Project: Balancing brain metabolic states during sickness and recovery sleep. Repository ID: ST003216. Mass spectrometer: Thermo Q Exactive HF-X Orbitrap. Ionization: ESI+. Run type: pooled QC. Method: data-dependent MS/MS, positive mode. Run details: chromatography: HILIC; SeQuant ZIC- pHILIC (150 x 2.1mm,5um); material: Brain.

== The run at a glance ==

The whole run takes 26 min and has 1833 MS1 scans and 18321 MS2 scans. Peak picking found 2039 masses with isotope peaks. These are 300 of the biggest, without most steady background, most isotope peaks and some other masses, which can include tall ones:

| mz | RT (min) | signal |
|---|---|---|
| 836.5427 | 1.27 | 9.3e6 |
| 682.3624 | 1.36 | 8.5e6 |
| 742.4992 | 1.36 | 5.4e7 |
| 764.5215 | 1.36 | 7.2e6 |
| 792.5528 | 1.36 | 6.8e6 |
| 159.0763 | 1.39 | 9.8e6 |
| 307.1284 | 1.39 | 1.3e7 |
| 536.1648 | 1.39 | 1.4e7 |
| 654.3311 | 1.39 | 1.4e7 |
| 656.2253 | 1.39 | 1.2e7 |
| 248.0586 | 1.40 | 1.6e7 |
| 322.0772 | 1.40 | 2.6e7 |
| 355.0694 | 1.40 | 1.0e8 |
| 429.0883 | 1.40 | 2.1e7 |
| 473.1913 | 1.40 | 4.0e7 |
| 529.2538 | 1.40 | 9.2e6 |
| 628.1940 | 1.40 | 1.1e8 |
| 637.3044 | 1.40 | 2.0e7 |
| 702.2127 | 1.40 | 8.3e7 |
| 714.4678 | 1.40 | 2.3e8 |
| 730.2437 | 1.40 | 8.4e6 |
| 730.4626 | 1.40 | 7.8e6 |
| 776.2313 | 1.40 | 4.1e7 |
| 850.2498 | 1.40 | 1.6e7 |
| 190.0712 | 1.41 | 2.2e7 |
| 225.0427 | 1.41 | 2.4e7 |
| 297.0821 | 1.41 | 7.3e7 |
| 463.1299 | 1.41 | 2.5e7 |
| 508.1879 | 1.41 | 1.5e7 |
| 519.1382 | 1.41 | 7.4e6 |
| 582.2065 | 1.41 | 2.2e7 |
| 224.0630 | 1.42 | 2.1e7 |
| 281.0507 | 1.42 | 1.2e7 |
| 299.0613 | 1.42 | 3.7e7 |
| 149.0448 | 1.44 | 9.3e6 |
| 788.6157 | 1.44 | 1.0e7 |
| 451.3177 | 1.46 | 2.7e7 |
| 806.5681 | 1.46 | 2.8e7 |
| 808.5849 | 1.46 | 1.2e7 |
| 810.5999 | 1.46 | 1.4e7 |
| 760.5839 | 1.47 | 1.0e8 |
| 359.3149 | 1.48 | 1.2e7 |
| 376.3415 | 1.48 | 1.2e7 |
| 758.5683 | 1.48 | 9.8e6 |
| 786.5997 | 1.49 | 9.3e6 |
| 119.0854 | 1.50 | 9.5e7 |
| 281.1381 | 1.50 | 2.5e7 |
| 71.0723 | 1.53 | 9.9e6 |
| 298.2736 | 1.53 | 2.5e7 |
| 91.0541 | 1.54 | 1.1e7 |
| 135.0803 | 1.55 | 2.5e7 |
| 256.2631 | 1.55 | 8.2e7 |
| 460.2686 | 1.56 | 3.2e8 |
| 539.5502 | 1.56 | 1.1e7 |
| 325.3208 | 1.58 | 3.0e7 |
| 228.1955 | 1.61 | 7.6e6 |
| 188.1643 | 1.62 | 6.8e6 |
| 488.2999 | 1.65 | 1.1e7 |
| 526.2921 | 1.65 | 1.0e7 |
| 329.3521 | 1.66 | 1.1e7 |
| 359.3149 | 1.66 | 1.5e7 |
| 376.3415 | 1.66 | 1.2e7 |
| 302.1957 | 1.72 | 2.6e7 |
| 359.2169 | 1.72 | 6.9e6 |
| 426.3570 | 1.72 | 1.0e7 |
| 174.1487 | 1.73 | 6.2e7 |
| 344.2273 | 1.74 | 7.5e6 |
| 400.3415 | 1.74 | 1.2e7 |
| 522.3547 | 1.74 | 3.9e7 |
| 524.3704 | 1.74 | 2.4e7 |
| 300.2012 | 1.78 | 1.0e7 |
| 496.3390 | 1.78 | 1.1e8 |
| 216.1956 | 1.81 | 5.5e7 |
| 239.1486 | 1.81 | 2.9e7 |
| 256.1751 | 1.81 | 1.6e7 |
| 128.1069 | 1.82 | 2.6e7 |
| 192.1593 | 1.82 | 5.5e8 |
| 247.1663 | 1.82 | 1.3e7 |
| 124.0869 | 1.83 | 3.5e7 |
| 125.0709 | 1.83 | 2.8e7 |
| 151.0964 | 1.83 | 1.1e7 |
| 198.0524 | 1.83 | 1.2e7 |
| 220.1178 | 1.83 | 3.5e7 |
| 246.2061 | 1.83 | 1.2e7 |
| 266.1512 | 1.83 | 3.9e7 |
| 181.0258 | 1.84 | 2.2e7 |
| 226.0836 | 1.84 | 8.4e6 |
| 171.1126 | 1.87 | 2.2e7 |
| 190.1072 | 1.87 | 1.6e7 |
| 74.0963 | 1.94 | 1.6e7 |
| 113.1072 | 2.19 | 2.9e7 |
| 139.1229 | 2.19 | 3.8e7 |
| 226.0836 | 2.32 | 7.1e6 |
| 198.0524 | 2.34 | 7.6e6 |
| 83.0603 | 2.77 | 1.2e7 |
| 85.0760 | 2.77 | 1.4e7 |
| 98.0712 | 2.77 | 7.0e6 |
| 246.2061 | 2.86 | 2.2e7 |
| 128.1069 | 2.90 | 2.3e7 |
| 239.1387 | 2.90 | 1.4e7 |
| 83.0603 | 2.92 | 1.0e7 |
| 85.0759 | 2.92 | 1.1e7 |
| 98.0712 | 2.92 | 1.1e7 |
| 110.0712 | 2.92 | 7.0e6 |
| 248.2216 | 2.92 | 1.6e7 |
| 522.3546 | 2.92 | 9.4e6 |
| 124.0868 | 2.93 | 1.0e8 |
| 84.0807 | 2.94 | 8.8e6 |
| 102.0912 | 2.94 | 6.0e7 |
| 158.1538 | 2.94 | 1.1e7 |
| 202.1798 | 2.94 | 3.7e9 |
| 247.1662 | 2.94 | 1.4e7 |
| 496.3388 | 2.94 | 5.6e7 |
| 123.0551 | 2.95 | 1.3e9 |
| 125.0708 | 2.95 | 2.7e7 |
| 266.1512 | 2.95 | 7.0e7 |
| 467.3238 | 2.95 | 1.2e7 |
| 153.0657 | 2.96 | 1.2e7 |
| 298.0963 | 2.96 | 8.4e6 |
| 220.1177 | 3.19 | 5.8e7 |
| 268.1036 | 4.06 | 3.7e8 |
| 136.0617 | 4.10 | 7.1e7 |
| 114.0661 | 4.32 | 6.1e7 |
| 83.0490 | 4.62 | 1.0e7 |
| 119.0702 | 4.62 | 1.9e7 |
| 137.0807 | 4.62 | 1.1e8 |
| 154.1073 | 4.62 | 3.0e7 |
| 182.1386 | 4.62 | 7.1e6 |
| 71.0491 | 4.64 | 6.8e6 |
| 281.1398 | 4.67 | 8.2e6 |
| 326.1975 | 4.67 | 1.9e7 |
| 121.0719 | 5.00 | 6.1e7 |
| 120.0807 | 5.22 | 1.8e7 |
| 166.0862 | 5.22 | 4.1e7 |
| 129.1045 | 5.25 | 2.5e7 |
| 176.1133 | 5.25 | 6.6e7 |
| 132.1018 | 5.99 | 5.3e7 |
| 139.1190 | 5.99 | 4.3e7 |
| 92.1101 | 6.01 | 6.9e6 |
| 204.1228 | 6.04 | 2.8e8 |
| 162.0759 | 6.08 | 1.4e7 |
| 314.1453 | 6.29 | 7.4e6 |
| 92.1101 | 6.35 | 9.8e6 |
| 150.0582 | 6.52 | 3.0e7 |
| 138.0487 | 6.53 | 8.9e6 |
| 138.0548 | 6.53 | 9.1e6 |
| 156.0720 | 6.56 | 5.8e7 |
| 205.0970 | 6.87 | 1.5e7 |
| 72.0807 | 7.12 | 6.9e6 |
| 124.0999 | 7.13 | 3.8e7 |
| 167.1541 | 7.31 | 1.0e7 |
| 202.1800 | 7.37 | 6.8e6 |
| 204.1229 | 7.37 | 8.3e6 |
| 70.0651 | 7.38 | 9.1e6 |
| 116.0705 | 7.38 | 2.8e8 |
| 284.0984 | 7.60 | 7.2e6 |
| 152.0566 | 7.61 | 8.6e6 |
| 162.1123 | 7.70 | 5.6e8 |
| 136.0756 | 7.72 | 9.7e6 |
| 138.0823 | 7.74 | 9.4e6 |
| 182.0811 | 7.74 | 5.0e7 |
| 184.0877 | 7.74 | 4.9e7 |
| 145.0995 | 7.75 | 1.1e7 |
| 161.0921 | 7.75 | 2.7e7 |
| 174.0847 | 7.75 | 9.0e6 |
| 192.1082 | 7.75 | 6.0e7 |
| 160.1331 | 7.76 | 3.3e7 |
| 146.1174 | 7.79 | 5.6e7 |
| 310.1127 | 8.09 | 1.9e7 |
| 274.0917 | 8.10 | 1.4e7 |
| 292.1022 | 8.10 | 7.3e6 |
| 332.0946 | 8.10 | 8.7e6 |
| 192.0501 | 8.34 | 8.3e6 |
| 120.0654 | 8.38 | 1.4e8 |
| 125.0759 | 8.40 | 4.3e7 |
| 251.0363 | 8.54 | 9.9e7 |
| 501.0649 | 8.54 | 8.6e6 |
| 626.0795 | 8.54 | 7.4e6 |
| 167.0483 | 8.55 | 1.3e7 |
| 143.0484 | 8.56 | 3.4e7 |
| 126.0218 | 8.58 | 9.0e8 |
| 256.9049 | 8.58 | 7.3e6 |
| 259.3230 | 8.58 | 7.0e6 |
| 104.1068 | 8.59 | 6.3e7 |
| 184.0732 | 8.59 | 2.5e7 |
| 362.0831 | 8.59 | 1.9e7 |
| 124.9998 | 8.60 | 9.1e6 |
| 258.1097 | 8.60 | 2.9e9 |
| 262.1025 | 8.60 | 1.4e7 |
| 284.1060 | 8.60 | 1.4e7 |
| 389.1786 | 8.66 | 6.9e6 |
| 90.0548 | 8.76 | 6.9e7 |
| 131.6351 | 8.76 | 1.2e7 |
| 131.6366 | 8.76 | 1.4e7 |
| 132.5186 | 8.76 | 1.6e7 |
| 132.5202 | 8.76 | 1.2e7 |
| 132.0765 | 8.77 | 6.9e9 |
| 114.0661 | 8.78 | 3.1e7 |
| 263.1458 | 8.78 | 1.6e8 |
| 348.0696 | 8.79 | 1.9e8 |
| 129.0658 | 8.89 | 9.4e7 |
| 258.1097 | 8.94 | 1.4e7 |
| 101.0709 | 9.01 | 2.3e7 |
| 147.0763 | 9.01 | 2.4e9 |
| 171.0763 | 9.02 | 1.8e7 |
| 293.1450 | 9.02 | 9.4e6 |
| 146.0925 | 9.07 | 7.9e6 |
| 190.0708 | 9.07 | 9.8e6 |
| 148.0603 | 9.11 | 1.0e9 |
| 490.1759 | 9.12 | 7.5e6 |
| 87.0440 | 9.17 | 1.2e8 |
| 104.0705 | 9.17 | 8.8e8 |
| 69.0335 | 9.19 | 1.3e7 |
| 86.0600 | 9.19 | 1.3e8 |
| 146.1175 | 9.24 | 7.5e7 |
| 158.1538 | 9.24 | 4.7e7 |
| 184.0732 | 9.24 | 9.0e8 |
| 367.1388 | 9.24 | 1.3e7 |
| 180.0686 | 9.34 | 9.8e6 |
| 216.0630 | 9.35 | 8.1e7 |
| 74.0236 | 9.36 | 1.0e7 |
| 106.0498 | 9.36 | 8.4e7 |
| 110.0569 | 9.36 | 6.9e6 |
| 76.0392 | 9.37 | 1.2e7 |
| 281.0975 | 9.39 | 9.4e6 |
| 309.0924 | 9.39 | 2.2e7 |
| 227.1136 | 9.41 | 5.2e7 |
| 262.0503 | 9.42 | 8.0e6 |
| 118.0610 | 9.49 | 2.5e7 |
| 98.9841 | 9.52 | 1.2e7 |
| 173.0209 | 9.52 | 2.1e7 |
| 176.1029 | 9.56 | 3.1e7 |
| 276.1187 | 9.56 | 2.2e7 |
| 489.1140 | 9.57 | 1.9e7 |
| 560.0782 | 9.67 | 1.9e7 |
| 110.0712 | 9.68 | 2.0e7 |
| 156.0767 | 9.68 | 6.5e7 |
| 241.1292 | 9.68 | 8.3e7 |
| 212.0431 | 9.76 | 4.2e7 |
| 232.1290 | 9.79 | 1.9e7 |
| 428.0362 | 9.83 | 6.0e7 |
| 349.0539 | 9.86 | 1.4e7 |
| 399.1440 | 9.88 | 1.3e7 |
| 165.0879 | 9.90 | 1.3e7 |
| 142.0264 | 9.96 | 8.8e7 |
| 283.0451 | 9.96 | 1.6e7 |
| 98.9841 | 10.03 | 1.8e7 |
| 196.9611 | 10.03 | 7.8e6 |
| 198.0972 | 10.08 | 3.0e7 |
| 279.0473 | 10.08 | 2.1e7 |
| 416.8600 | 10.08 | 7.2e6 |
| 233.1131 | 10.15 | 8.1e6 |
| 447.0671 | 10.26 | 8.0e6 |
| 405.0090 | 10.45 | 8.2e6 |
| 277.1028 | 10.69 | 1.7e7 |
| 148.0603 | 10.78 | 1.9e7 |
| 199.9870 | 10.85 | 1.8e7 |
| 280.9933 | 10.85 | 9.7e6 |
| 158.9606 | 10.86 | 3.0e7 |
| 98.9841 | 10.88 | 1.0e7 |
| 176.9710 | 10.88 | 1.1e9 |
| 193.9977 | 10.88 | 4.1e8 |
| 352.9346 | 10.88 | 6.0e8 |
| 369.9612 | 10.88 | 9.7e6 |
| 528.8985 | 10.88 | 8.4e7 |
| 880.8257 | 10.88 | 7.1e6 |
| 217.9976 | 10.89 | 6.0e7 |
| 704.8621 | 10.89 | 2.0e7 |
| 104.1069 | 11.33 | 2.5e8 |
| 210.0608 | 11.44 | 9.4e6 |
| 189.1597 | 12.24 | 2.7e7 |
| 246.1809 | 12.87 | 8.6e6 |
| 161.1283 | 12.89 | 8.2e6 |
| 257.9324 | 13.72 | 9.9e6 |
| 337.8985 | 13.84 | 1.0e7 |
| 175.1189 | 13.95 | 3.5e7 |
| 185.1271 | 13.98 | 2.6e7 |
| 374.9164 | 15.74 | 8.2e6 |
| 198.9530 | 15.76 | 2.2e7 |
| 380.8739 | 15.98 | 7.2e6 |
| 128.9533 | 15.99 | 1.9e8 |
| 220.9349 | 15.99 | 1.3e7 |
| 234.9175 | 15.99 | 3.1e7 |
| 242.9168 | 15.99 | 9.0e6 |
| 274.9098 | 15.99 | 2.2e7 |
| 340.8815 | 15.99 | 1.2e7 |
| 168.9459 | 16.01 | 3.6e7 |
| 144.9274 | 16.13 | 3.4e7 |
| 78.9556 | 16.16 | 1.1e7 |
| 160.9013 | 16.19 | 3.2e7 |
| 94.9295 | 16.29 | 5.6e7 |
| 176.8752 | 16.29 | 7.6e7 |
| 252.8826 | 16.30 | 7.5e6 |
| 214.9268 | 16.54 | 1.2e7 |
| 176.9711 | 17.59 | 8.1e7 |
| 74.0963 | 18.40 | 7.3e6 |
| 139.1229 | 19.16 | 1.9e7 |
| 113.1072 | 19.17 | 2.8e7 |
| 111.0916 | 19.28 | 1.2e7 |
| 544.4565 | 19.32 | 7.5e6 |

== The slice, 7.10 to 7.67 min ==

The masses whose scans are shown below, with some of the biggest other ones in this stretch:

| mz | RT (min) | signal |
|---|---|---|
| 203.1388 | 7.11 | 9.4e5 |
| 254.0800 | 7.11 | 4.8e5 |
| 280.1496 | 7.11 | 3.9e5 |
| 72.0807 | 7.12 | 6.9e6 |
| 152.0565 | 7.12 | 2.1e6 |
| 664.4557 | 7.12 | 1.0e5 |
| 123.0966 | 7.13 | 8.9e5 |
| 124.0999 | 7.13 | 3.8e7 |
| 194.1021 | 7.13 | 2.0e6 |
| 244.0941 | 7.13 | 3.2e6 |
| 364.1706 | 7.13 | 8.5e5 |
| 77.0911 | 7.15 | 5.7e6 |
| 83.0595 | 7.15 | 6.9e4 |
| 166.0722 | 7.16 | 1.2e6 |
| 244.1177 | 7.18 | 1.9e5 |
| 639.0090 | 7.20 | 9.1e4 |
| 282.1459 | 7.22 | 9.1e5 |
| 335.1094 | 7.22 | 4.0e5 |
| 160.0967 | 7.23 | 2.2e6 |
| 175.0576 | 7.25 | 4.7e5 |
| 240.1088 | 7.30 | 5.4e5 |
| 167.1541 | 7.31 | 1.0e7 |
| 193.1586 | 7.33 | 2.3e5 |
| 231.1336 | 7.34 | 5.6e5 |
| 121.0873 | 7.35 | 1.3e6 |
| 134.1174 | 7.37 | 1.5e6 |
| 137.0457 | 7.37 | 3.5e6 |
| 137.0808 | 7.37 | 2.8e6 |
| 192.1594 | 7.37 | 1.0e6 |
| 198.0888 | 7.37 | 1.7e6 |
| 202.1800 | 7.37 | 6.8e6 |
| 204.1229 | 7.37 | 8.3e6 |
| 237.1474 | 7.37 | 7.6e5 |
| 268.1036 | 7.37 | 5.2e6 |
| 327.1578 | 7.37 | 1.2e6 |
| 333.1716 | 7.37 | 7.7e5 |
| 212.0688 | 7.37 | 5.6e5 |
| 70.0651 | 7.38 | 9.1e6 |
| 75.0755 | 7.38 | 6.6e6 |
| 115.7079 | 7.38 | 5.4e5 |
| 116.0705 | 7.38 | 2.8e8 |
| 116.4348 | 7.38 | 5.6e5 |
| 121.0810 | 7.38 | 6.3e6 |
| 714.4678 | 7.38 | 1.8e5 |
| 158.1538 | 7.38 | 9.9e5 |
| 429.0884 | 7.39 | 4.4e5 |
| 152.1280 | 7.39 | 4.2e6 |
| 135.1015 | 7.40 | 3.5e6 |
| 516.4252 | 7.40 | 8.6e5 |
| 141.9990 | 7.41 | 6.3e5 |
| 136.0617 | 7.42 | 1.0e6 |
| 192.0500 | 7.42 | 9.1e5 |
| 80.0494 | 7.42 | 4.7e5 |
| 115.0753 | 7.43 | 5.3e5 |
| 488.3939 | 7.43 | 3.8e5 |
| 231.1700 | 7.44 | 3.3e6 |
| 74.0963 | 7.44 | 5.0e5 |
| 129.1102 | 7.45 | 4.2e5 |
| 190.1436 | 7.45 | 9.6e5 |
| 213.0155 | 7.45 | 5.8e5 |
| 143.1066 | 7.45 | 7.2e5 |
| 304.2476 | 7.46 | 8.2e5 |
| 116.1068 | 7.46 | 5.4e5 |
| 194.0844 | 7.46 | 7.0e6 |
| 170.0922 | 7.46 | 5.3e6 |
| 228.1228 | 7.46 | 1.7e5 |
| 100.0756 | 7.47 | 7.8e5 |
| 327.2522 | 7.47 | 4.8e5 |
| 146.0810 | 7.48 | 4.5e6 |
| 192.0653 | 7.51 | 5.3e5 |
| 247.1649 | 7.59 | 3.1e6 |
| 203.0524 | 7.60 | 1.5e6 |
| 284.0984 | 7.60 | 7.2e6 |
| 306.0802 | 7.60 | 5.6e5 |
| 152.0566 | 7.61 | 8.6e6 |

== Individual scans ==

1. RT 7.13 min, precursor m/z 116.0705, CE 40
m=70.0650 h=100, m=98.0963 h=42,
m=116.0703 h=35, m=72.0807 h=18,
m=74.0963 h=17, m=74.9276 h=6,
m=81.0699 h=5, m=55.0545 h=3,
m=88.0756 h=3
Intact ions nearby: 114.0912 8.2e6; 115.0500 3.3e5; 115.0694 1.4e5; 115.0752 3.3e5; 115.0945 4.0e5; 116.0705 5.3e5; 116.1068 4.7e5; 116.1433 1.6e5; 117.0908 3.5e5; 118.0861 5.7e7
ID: Likely formula C5H9NO2 ([M+H]+, ion C5H10NO2+). This scan alone may not settle the call. (p = 0.89) The spectrum may be mixed.
Chance of each structure for C5H9NO2 [M+H]+:
- Proline, O=C(O)C1CCCN1, p=32%
- 2-iminopentanoic acid, CCCC(=N)C(=O)O, p=6%
- 2-imino-3-methylbutanoic acid, CC(C)C(=N)C(=O)O, p=6%
- something else, p=56%
Peak formulas, by exact mass:
- 116.0703 = C5H10NO2+ precursor
- 72.0807 = C4H10N+ (loss of CO2)
- 70.0650 = C4H8N+ (loss of CH2O2)

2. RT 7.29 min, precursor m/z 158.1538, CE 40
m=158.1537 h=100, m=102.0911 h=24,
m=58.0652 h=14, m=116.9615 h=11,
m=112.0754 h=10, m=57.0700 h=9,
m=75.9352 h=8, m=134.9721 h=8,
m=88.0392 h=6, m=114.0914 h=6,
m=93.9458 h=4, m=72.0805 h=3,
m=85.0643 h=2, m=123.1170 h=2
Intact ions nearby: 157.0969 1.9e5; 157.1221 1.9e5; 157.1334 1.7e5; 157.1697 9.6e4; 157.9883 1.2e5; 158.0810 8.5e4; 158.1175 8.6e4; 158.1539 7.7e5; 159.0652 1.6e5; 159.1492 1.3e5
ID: Best ion formula, uncertain: C9H20NO+. (p = 0.59).
Peak formulas, by exact mass:
- 158.1537 = C9H20NO+ precursor
- 123.1170 = C9H15+ (loss of H2O + NH3)
- 114.0914 = C6H12NO+ (loss of C3H8)
- 102.0911 = C5H12NO+ (loss of C4H8)
- 85.0643 = C5H9O+ (loss of C4H11N)
- 72.0805 = C4H10N+ (loss of C5H10O)
- 58.0652 = C3H8N+
- 57.0700 = C4H9+

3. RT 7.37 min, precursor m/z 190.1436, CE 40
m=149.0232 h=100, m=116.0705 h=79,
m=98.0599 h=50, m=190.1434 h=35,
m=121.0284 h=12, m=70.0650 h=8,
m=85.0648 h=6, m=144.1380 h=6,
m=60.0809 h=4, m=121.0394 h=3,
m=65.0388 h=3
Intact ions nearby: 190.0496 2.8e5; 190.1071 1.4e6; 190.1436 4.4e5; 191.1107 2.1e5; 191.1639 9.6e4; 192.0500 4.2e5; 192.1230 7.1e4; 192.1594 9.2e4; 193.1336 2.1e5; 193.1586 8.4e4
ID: Ion formula C9H20NO3+; adduct and structure open. (p = 1.00) The spectrum may be mixed.
Peak formulas, by exact mass:
- 190.1434 = C9H20NO3+ precursor
- 144.1380 = C8H18NO+ (loss of CH2O2)
- 116.0705 = C5H10NO2+ (loss of C4H10O)
- 98.0599 = C5H8NO+
- 85.0648 = C5H9O+
- 70.0650 = C4H8N+

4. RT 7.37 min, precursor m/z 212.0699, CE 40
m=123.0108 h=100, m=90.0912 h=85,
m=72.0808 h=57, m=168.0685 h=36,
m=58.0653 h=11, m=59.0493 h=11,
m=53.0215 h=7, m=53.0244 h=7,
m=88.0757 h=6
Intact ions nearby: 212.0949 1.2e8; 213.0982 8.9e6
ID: By mass alone: 90.0912 C4H12NO+, 88.0757 C4H10NO+, 72.0808 C4H10N+, 59.0493 C3H7O+, 58.0653 C3H8N+. The spectrum may be mixed.

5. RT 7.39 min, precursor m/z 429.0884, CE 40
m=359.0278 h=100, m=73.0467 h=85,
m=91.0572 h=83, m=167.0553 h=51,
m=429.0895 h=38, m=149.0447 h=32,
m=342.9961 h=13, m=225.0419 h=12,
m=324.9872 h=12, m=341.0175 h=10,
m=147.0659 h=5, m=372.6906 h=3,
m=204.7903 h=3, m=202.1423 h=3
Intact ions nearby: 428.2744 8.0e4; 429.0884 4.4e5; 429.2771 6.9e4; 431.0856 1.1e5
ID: Likely siloxane background ion. (p = 0.95)

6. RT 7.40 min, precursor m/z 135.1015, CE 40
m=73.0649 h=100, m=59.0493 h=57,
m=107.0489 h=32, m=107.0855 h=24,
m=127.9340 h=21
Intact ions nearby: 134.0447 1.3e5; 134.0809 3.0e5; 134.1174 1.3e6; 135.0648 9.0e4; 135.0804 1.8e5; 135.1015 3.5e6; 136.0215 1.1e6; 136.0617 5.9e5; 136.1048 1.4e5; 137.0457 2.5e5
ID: Likely formula C6H14O3 ([M+H]+, ion C6H15O3+). (p = 0.71). Class: Organooxygen compounds.
Peak formulas, by exact mass:
- 73.0649 = C4H9O+ (loss of C2H6O2)
- 59.0493 = C3H7O+ (loss of C3H8O2)

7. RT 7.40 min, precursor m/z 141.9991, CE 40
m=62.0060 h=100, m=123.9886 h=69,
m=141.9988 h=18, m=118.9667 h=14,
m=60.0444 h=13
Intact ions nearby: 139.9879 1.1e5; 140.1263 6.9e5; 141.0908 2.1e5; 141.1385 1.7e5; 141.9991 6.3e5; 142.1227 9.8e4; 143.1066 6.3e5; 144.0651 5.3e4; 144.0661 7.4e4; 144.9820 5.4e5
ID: Best ion formula, uncertain: C2H8NO2S2+. (p = 0.62).
Chance of each structure for C2H7NO2S2 [M+H]+:
- [hydroxysulfonothioyl(methyl)amino]methane, CN(C)S(=O)(O)=S, p=14%
- Thiotaurine, NCCS(=O)(O)=S, p=5%
- 1-amino-2-sulfinosulfanylethane, NCCSS(=O)O, p=4%
- something else, p=77%
Peak formulas, by exact mass:
- 141.9988 = C2H8NO2S2+ precursor
- 123.9886 = C2H6NOS2+ (loss of H2O)
- 62.0060 = CH4NS+ (loss of CH4O2S)
- 60.0444 = C2H6NO+ (loss of H2OS2)

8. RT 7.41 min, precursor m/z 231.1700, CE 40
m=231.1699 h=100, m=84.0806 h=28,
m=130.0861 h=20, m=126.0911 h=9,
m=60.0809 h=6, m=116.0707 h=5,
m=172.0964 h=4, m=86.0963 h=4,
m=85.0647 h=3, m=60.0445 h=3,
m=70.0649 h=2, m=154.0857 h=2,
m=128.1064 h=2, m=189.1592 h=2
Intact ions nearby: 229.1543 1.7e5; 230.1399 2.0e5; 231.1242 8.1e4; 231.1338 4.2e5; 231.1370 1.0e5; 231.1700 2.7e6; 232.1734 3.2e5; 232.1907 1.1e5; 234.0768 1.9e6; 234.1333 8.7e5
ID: Likely (5-acetamido-5-carboxypentyl)-trimethylazanium, CC(=O)NC(CCCC[N+](C)(C)C)C(=O)O (C11H23N2O3, [M]+). (p = 0.74). Class: Carboxylic acids and derivatives.
Chance of each structure for C11H23N2O3 [M]+:
- (5-acetamido-5-carboxypentyl)-trimethylazanium, CC(=O)NC(CCCC[N+](C)(C)C)C(=O)O, p=74%
- something else, p=26%
Peak formulas, by exact mass:
- 231.1699 = C11H23N2O3+ precursor
- 189.1592 = C9H21N2O2+ (loss of C2H2O)
- 172.0964 = C8H14NO3+ (loss of C3H9N)
- 154.0857 = C8H12NO2+
- 130.0861 = C6H12NO2+
- 128.1064 = C7H14NO+
- 126.0911 = C7H12NO+
- 116.0707 = C5H10NO2+
- 86.0963 = C5H12N+
- 85.0647 = C5H9O+
- 84.0806 = C5H10N+
- 70.0649 = C4H8N+
- 60.0809 = C3H10N+ protonated trimethylamine
- 60.0445 = C2H6NO+

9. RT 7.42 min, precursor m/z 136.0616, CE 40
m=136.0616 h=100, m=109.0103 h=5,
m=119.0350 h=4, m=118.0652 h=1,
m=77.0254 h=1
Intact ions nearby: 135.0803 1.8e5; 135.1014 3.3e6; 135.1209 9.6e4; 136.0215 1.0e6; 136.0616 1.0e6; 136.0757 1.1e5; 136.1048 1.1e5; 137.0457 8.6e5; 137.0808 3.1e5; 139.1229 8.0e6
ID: Ion formula C5H6N5+; adduct and structure open. The spectrum may be mixed.

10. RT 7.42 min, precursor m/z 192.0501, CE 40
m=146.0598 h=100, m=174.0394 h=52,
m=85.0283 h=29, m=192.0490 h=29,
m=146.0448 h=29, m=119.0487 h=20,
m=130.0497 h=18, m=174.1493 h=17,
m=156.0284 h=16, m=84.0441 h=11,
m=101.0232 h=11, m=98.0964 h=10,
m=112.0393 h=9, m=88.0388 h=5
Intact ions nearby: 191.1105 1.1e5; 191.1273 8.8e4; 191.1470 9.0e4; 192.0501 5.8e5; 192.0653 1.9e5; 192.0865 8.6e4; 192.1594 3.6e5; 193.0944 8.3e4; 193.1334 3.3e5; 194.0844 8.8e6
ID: Ion formula C6H10NO6+; adduct and structure open. (p = 1.00) The spectrum may be mixed.
Peak formulas, by exact mass:
- 192.0490 = C6H10NO6+ precursor
- 174.0394 = C6H8NO5+ (loss of H2O)
- 156.0284 = C6H6NO4+ (loss of 2 H2O)
- 146.0448 = C5H8NO4+ (loss of CH2O2)
- 130.0497 = C5H8NO3+ (loss of CH2O3)
- 112.0393 = C5H6NO2+ (loss of CH4O4)
- 101.0232 = C4H5O3+ (loss of C2H5NO3)
- 88.0388 = C3H6NO2+
- 85.0283 = C4H5O2+
- 84.0441 = C4H6NO+

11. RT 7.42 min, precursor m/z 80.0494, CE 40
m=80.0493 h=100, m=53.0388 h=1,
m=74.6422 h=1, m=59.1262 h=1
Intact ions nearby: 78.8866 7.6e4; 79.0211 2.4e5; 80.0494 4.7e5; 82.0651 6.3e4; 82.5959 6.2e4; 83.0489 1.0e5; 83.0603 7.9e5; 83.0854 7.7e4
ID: Ion formula C5H6N+; adduct and structure open. Possibly formed in the source.

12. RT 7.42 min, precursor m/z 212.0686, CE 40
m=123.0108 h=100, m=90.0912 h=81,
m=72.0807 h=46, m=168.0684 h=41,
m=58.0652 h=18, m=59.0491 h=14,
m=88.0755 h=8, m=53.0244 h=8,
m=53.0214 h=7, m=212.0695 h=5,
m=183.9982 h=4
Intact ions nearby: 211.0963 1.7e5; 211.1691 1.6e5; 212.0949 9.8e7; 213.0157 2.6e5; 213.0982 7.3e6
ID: By mass alone: 90.0912 C4H12NO+, 88.0755 C4H10NO+, 72.0807 C4H10N+, 59.0491 C3H7O+, 58.0652 C3H8N+. The spectrum may be mixed.

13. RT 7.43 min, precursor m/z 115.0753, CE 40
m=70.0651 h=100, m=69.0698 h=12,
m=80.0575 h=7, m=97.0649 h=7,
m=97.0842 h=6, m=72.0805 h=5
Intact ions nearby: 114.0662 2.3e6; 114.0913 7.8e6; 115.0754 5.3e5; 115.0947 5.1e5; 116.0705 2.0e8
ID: Mass differences fit CH2O2 to 69.0698. By mass alone: 97.0649 C6H9O+, 70.0651 C4H8N+, 69.0698 C5H9+. Possible markers: 70.0651 (proline immonium).

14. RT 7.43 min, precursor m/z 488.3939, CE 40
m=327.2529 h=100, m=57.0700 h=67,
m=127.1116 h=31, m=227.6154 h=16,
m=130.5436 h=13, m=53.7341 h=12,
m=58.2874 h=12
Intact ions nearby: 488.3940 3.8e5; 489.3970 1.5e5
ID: Best ion formula, uncertain: C27H54NO6+.
Peak formulas, by exact mass:
- 327.2529 = C19H35O4+
- 127.1116 = C8H15O+
- 57.0700 = C4H9+

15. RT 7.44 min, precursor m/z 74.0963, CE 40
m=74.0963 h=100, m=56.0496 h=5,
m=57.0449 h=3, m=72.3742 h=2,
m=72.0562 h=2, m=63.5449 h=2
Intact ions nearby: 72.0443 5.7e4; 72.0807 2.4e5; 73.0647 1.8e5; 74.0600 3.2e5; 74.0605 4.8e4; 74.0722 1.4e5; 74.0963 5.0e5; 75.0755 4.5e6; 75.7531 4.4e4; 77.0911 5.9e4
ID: Ion formula C4H12N+; adduct and structure open. The spectrum may be mixed.

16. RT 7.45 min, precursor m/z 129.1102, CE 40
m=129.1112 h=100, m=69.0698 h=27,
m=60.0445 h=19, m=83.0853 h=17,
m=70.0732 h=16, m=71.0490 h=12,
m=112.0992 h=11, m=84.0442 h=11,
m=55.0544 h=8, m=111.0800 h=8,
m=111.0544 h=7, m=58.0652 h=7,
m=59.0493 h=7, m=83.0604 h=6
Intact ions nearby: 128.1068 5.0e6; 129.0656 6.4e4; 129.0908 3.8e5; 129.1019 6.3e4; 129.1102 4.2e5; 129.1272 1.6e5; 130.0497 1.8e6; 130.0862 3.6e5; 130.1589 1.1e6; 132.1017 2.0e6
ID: Ion formula C7H14NO+; adduct and structure open. The selected precursor is its M+1 isotope peak. (p = 0.98) The spectrum may be mixed.

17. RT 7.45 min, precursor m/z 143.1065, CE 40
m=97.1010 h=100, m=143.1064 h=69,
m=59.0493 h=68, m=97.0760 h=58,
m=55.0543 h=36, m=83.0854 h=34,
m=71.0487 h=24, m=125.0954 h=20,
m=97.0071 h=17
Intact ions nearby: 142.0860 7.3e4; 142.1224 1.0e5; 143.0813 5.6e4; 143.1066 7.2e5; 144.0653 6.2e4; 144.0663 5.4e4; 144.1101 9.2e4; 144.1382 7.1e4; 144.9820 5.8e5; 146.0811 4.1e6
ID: Likely formula C8H14O2 ([M+H]+, ion C8H15O2+). (p = 0.80).
Chance of each structure for C8H14O2 [M+H]+:
- Cyclohexylacetic acid, O=C(O)CC1CCCCC1, p=12%
- Cycloheptanecarboxylic acid, O=C(O)C1CCCCCC1, p=5%
- something else, p=83%
Peak formulas, by exact mass:
- 143.1064 = C8H15O2+ precursor
- 125.0954 = C8H13O+ (loss of H2O)
- 97.1010 = C7H13+ (loss of CH2O2)
- 83.0854 = C6H11+ (loss of C2H4O2)
- 71.0487 = C4H7O+ (loss of C4H8O)
- 59.0493 = C3H7O+ (loss of C5H8O)
- 55.0543 = C4H7+ (loss of C4H8O2)

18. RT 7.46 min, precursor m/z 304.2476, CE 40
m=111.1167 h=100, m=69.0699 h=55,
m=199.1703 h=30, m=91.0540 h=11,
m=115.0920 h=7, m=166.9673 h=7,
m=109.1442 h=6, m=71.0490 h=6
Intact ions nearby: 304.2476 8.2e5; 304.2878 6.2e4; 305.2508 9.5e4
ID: [M+NH4]+ of C16H30O4; probably 2,2,4-Trimethyl-1,3-pentadienol diisobutyrate, CC(C)C(=O)OCC(C)(C)C(OC(=O)C(C)C)C(C)C or a near isomer. (p = 0.80). Class: Carboxylic acids and derivatives.
Chance of each structure for C16H30O4 [M+NH4]+:
- 2,2,4-Trimethyl-1,3-pentadienol diisobutyrate, CC(C)C(=O)OCC(C)(C)C(OC(=O)C(C)C)C(C)C, p=44%
- something else, p=56%
Peak formulas, by exact mass:
- 111.1167 = C8H15+
- 91.0540 = C7H7+
- 71.0490 = C4H7O+
- 69.0699 = C5H9+

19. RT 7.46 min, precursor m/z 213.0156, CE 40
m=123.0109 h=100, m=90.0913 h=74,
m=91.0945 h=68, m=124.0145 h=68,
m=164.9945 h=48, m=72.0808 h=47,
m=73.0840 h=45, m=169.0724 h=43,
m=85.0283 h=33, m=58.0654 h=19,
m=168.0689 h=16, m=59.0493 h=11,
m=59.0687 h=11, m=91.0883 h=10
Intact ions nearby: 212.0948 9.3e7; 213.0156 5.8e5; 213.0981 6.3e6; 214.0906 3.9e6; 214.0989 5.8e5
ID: By mass alone: 85.0283 C4H5O2+, 59.0493 C3H7O+. The spectrum may be mixed.

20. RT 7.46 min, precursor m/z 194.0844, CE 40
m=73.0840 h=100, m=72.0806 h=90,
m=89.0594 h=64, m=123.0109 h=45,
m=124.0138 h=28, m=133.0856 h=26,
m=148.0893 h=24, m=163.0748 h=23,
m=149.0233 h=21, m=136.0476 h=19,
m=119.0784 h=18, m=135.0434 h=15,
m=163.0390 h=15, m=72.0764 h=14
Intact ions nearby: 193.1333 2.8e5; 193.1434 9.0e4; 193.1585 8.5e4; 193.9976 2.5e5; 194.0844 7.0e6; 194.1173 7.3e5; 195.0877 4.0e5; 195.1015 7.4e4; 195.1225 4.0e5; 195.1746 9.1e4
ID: Best ion formula, uncertain: C7H16NO3S+. Much of the strong signal is not assigned to this ion.

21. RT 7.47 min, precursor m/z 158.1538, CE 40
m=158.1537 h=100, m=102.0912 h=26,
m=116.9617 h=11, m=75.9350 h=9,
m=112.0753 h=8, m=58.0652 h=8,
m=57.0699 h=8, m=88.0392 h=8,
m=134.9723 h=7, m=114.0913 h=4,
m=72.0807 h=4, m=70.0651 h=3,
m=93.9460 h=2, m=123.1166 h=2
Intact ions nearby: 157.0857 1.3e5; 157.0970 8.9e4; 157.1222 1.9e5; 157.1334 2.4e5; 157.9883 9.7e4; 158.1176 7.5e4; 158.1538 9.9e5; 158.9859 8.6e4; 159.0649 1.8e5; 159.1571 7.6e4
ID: Best ion formula, uncertain: C9H20NO+. (p = 0.59).
Peak formulas, by exact mass:
- 158.1537 = C9H20NO+ precursor
- 123.1166 = C9H15+ (loss of H2O + NH3)
- 114.0913 = C6H12NO+ (loss of C3H8)
- 102.0912 = C5H12NO+ (loss of C4H8)
- 72.0807 = C4H10N+ (loss of C5H10O)
- 70.0651 = C4H8N+ (loss of C5H12O)
- 58.0652 = C3H8N+
- 57.0699 = C4H9+

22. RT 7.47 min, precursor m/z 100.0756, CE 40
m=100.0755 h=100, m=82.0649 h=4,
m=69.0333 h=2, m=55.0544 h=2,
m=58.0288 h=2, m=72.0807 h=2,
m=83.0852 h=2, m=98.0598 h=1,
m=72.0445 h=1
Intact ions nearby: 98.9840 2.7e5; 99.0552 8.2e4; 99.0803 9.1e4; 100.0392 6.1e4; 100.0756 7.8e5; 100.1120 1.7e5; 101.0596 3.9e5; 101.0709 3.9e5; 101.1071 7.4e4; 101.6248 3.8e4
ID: Ion formula C5H10NO+; adduct and structure open. (p = 0.99).
Peak formulas, by exact mass:
- 100.0755 = C5H10NO+ precursor
- 82.0649 = C5H8N+ (loss of H2O)
- 72.0807 = C4H10N+ (loss of CO)
- 72.0445 = C3H6NO+ (loss of C2H4)
- 69.0333 = C4H5O+ (loss of CH5N)
- 58.0288 = C2H4NO+ (loss of C3H6)
- 55.0544 = C4H7+ (loss of CH3NO)

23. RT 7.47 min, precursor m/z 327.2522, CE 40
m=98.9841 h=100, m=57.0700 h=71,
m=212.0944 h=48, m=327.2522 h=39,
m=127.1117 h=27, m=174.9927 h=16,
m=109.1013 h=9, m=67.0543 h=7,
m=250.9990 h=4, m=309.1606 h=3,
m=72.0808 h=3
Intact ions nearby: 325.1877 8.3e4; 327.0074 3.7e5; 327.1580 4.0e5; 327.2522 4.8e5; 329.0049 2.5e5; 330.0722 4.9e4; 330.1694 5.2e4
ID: Ion formula C19H35O4+; adduct and structure open. Possibly formed in the source. Much of the strong signal is not assigned to this ion. The spectrum may be mixed.

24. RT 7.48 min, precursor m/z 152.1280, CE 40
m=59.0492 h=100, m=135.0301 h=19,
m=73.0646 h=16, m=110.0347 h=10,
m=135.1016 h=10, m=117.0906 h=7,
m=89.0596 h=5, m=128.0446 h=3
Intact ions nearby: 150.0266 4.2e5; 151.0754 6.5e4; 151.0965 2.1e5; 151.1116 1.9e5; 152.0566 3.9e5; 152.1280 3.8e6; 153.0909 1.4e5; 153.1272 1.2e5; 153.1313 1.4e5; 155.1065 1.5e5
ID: Likely formula C6H14O3 ([M+NH4]+, ion C6H18NO3+). (p = 0.98). Class: Organooxygen compounds.
Peak formulas, by exact mass:
- 135.1016 = C6H15O3+ (loss of NH3)
- 117.0906 = C6H13O2+ (loss of H2O + NH3)
- 89.0596 = C4H9O2+
- 73.0646 = C4H9O+
- 59.0492 = C3H7O+

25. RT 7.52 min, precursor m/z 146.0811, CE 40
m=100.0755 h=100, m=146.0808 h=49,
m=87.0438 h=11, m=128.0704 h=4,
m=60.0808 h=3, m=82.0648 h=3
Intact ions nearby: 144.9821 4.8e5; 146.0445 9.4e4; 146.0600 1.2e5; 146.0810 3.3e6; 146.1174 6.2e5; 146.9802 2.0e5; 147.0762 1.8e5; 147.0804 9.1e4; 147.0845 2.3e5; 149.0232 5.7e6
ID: Likely formula C6H11NO3 ([M+H]+, ion C6H12NO3+). (p = 0.98). Class: Carboxylic acids and derivatives.
Chance of each structure for C6H11NO3 [M+H]+:
- CN1CC(O)CC1C(=O)O, p=11%
- O=C(O)C1CCC(O)CN1, p=3%
- something else, p=86%
Peak formulas, by exact mass:
- 146.0808 = C6H12NO3+ precursor
- 128.0704 = C6H10NO2+ (loss of H2O)
- 100.0755 = C5H10NO+ (loss of CH2O2)
- 87.0438 = C4H7O2+ (loss of C2H5NO)

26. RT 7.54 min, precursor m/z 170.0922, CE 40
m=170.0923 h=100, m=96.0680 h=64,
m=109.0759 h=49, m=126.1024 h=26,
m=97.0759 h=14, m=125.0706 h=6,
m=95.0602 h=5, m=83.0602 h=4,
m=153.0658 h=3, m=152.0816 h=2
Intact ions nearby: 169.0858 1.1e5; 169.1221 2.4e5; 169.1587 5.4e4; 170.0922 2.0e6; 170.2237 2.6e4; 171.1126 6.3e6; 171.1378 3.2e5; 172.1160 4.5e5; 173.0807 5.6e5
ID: C7H11N3O2, seen as [M+H]+. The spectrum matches 3-methylhistidine, Cn1cncc1CC(N)C(=O)O (MSI level 2). The spectrum does not separate it from 1-Methyl-L-histidine (Cn1cnc(CC(N)C(=O)O)c1). Belongs to Carboxylic acids and derivatives.
Peak formulas, by exact mass:
- 170.0923 = C7H12N3O2+ precursor
- 153.0658 = C7H9N2O2+ (loss of NH3)
- 126.1024 = C6H12N3+ (loss of CO2)
- 125.0706 = C6H9N2O+ (loss of CH3NO)
- 109.0759 = C6H9N2+ (loss of CH3NO2)
- 97.0759 = C5H9N2+ (loss of C2H3NO2)
- 95.0602 = C5H7N2+ (loss of C2H5NO2)
- 83.0602 = C4H7N2+ (loss of C3H5NO2)

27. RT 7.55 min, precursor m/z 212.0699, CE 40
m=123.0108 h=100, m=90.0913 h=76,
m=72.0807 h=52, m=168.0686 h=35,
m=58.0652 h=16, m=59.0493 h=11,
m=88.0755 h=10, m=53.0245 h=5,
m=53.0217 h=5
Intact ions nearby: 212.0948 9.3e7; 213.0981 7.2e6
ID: By mass alone: 90.0913 C4H12NO+, 88.0755 C4H10NO+, 72.0807 C4H10N+, 59.0493 C3H7O+, 58.0652 C3H8N+. The spectrum may be mixed.

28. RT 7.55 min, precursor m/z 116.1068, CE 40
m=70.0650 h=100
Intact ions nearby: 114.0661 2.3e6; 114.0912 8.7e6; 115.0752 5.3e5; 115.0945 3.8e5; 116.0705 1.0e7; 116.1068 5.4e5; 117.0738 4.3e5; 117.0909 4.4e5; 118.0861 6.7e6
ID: Ion formula C6H14NO+; adduct and structure open. (p = 1.00).
Peak formulas, by exact mass:
- 70.0650 = C4H8N+ (loss of C2H6O)

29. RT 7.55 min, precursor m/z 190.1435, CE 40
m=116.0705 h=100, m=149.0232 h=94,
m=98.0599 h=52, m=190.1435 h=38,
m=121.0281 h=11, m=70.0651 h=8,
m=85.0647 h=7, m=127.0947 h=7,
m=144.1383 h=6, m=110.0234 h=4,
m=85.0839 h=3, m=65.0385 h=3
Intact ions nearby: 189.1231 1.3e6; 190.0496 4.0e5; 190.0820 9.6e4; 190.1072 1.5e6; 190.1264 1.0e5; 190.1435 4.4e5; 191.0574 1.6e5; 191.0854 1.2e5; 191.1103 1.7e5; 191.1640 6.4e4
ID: Ion formula C9H20NO3+; adduct and structure open. (p = 1.00).
Peak formulas, by exact mass:
- 190.1435 = C9H20NO3+ precursor
- 144.1383 = C8H18NO+ (loss of CH2O2)
- 116.0705 = C5H10NO2+ (loss of C4H10O)
- 98.0599 = C5H8NO+
- 85.0647 = C5H9O+
- 70.0651 = C4H8N+

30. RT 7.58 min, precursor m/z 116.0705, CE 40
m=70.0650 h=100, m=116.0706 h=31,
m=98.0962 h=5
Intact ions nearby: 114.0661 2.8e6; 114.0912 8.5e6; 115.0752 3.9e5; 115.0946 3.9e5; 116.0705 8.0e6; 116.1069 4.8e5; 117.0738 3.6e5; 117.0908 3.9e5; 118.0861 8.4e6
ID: Likely formula C5H9NO2 ([M+H]+, ion C5H10NO2+). (p = 0.78). Class: Carboxylic acids and derivatives.
Chance of each structure for C5H9NO2 [M+H]+:
- Proline, O=C(O)C1CCCN1, p=18%
- something else, p=82%
Peak formulas, by exact mass:
- 116.0706 = C5H10NO2+ precursor
- 70.0650 = C4H8N+ (loss of CH2O2)

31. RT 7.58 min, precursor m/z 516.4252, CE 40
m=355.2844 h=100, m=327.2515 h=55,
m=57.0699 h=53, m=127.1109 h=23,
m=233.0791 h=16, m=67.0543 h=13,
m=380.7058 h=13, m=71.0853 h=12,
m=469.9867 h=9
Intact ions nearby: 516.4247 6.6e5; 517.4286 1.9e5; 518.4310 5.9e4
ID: Ion formula C29H58NO6+; adduct and structure open. (p = 1.00). Class: Glycerolipids.
Peak formulas, by exact mass:
- 355.2844 = C21H39O4+
- 327.2515 = C19H35O4+
- 127.1109 = C8H15O+
- 71.0853 = C5H11+
- 67.0543 = C5H7+
- 57.0699 = C4H9+

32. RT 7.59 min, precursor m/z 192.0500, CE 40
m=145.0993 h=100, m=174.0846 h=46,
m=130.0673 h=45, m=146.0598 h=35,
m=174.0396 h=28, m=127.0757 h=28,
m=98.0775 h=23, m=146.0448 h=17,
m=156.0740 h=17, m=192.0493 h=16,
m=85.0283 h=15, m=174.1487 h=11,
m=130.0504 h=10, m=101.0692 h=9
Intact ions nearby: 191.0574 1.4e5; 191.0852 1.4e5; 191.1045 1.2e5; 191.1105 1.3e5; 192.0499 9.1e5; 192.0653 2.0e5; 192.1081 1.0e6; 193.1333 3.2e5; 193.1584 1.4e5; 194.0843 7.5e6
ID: Ion formula C6H10NO6+; adduct and structure open. This scan alone may not settle the call. Much of the strong signal is not assigned to this ion. The spectrum may be mixed.

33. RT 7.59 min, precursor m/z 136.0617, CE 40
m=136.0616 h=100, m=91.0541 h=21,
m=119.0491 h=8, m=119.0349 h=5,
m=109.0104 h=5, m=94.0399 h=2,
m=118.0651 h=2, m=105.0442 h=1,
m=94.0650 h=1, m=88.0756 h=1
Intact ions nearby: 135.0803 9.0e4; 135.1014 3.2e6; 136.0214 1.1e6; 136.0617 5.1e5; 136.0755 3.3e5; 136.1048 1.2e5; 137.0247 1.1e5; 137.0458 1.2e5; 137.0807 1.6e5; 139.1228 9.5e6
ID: Ion formula C5H6N5+; adduct and structure open. The spectrum may be mixed.

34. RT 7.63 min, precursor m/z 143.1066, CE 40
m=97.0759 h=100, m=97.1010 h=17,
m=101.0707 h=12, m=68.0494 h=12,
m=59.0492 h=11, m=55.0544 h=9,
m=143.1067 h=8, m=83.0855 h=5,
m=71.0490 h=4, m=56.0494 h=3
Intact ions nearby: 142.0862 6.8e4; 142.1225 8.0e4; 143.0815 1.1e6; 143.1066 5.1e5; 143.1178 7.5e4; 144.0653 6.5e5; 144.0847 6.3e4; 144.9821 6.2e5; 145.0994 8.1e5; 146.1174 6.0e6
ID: Ion formula C8H15O2+; adduct and structure open. Another ion of the same compound would help confirm this. The spectrum may be mixed.

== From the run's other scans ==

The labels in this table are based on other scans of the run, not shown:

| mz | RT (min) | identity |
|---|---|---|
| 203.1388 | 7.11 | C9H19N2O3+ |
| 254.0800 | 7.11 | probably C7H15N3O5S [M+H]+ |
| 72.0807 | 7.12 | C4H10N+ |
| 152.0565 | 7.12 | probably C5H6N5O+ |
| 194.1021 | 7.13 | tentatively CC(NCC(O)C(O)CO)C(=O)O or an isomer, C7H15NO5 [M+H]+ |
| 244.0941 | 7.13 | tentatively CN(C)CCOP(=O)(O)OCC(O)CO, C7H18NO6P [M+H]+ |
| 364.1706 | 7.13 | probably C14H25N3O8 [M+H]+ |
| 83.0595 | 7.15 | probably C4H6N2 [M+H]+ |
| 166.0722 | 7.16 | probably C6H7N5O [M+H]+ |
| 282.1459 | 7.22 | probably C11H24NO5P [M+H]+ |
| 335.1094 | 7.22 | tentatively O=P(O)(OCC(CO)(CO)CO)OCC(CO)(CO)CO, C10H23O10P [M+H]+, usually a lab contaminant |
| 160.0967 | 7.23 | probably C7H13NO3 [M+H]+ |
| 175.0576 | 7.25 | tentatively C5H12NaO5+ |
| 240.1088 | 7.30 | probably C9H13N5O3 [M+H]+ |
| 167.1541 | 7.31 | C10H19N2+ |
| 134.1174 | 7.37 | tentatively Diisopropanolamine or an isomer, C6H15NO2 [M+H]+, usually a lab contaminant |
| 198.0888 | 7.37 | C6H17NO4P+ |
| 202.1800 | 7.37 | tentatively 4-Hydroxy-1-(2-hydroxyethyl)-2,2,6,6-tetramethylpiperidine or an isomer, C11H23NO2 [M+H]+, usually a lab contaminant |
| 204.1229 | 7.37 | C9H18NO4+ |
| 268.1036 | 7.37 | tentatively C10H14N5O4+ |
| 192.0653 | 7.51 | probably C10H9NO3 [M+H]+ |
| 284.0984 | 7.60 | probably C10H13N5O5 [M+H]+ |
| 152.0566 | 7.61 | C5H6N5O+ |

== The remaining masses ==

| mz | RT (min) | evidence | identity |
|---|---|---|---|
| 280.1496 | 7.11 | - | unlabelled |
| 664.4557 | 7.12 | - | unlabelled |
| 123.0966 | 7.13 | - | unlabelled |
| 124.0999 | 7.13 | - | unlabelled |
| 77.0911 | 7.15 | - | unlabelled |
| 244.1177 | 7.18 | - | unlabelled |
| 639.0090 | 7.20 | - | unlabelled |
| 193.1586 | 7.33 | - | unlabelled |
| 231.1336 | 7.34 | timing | probably [2M+H]+ of the molecule that gives 116.0705 (C5H9NO2) |
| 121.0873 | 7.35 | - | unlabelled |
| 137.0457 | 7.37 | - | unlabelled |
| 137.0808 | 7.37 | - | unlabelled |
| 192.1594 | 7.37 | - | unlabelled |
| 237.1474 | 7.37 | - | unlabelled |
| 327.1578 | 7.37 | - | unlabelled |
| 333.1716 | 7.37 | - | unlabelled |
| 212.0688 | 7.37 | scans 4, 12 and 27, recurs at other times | unlabelled (perhaps background, or a peak's tail) |
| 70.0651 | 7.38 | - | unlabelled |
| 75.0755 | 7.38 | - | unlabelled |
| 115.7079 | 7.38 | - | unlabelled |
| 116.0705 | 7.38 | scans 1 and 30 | probably C5H9NO2 [M+H]+ (the spectrum may be mixed) |
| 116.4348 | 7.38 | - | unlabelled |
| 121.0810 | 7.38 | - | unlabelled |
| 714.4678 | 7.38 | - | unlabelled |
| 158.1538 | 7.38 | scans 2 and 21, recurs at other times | tentatively C9H20NO+ (perhaps background, or a peak's tail) |
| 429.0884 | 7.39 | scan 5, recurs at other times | probably a siloxane background ion (perhaps background, or a peak's tail) |
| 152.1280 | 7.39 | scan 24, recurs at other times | probably C6H14O3 [M+NH4]+ (perhaps background, or a peak's tail) |
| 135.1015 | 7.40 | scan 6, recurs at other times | probably C6H14O3 [M+H]+ (perhaps background, or a peak's tail) |
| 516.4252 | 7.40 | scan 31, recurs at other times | C29H58NO6+ (perhaps background, or a peak's tail) |
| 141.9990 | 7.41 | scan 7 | tentatively C2H8NO2S2+ |
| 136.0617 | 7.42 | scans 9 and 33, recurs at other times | probably C5H6N5+ (the spectrum may be mixed) (perhaps background, or a peak's tail) |
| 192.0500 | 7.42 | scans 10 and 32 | C6H10NO6+ (the spectrum may be mixed) |
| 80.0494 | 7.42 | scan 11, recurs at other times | probably C5H6N+ (perhaps background, or a peak's tail) |
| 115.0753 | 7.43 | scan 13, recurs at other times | unlabelled (perhaps background, or a peak's tail) |
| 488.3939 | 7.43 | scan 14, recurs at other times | tentatively C27H54NO6+ (perhaps background, or a peak's tail) |
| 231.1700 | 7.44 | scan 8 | likely (5-acetamido-5-carboxypentyl)-trimethylazanium, C11H23N2O3 [M]+ |
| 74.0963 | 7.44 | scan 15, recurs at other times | probably C4H12N+ (the spectrum may be mixed) (perhaps background, or a peak's tail) |
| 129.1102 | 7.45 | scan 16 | perhaps an isotope peak of C7H14NO+ |
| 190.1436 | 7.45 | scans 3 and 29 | C9H20NO3+ (the spectrum may be mixed) |
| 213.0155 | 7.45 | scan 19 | unlabelled |
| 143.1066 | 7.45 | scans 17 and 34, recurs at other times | probably C8H14O2 [M+H]+ (perhaps background, or a peak's tail) |
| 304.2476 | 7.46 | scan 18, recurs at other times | likely 2,2,4-Trimethyl-1,3-pentadienol diisobutyrate or an isomer, C16H30O4 [M+NH4]+, usually a lab contaminant (perhaps background, or a peak's tail) |
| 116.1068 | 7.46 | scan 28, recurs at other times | C6H14NO+ (perhaps background, or a peak's tail) |
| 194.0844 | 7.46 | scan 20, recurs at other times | tentatively C7H16NO3S+ (the spectrum may be mixed) (perhaps background, or a peak's tail) |
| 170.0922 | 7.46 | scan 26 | putatively 3-methylhistidine or an isomer, C7H11N3O2 [M+H]+ |
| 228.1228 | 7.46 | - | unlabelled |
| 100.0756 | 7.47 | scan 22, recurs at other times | C5H10NO+ (perhaps background, or a peak's tail) |
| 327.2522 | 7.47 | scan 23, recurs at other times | probably C19H35O4+ (the spectrum may be mixed) (perhaps background, or a peak's tail) |
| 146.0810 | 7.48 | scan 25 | probably C6H11NO3 [M+H]+ |
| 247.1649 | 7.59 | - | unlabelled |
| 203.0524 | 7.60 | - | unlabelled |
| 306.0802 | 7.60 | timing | probably [M+Na]+ of the molecule that gives 284.0984 (C10H13N5O5) |

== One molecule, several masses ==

- At 7.38 min, 2 masses probably come from one molecule, C5H9NO2: 116.0705 [M+H]+ and 231.1336 [2M+H]+.
- At 7.60 min, 2 masses probably come from one molecule, C10H13N5O5: 284.0984 [M+H]+ and 306.0802 [M+Na]+.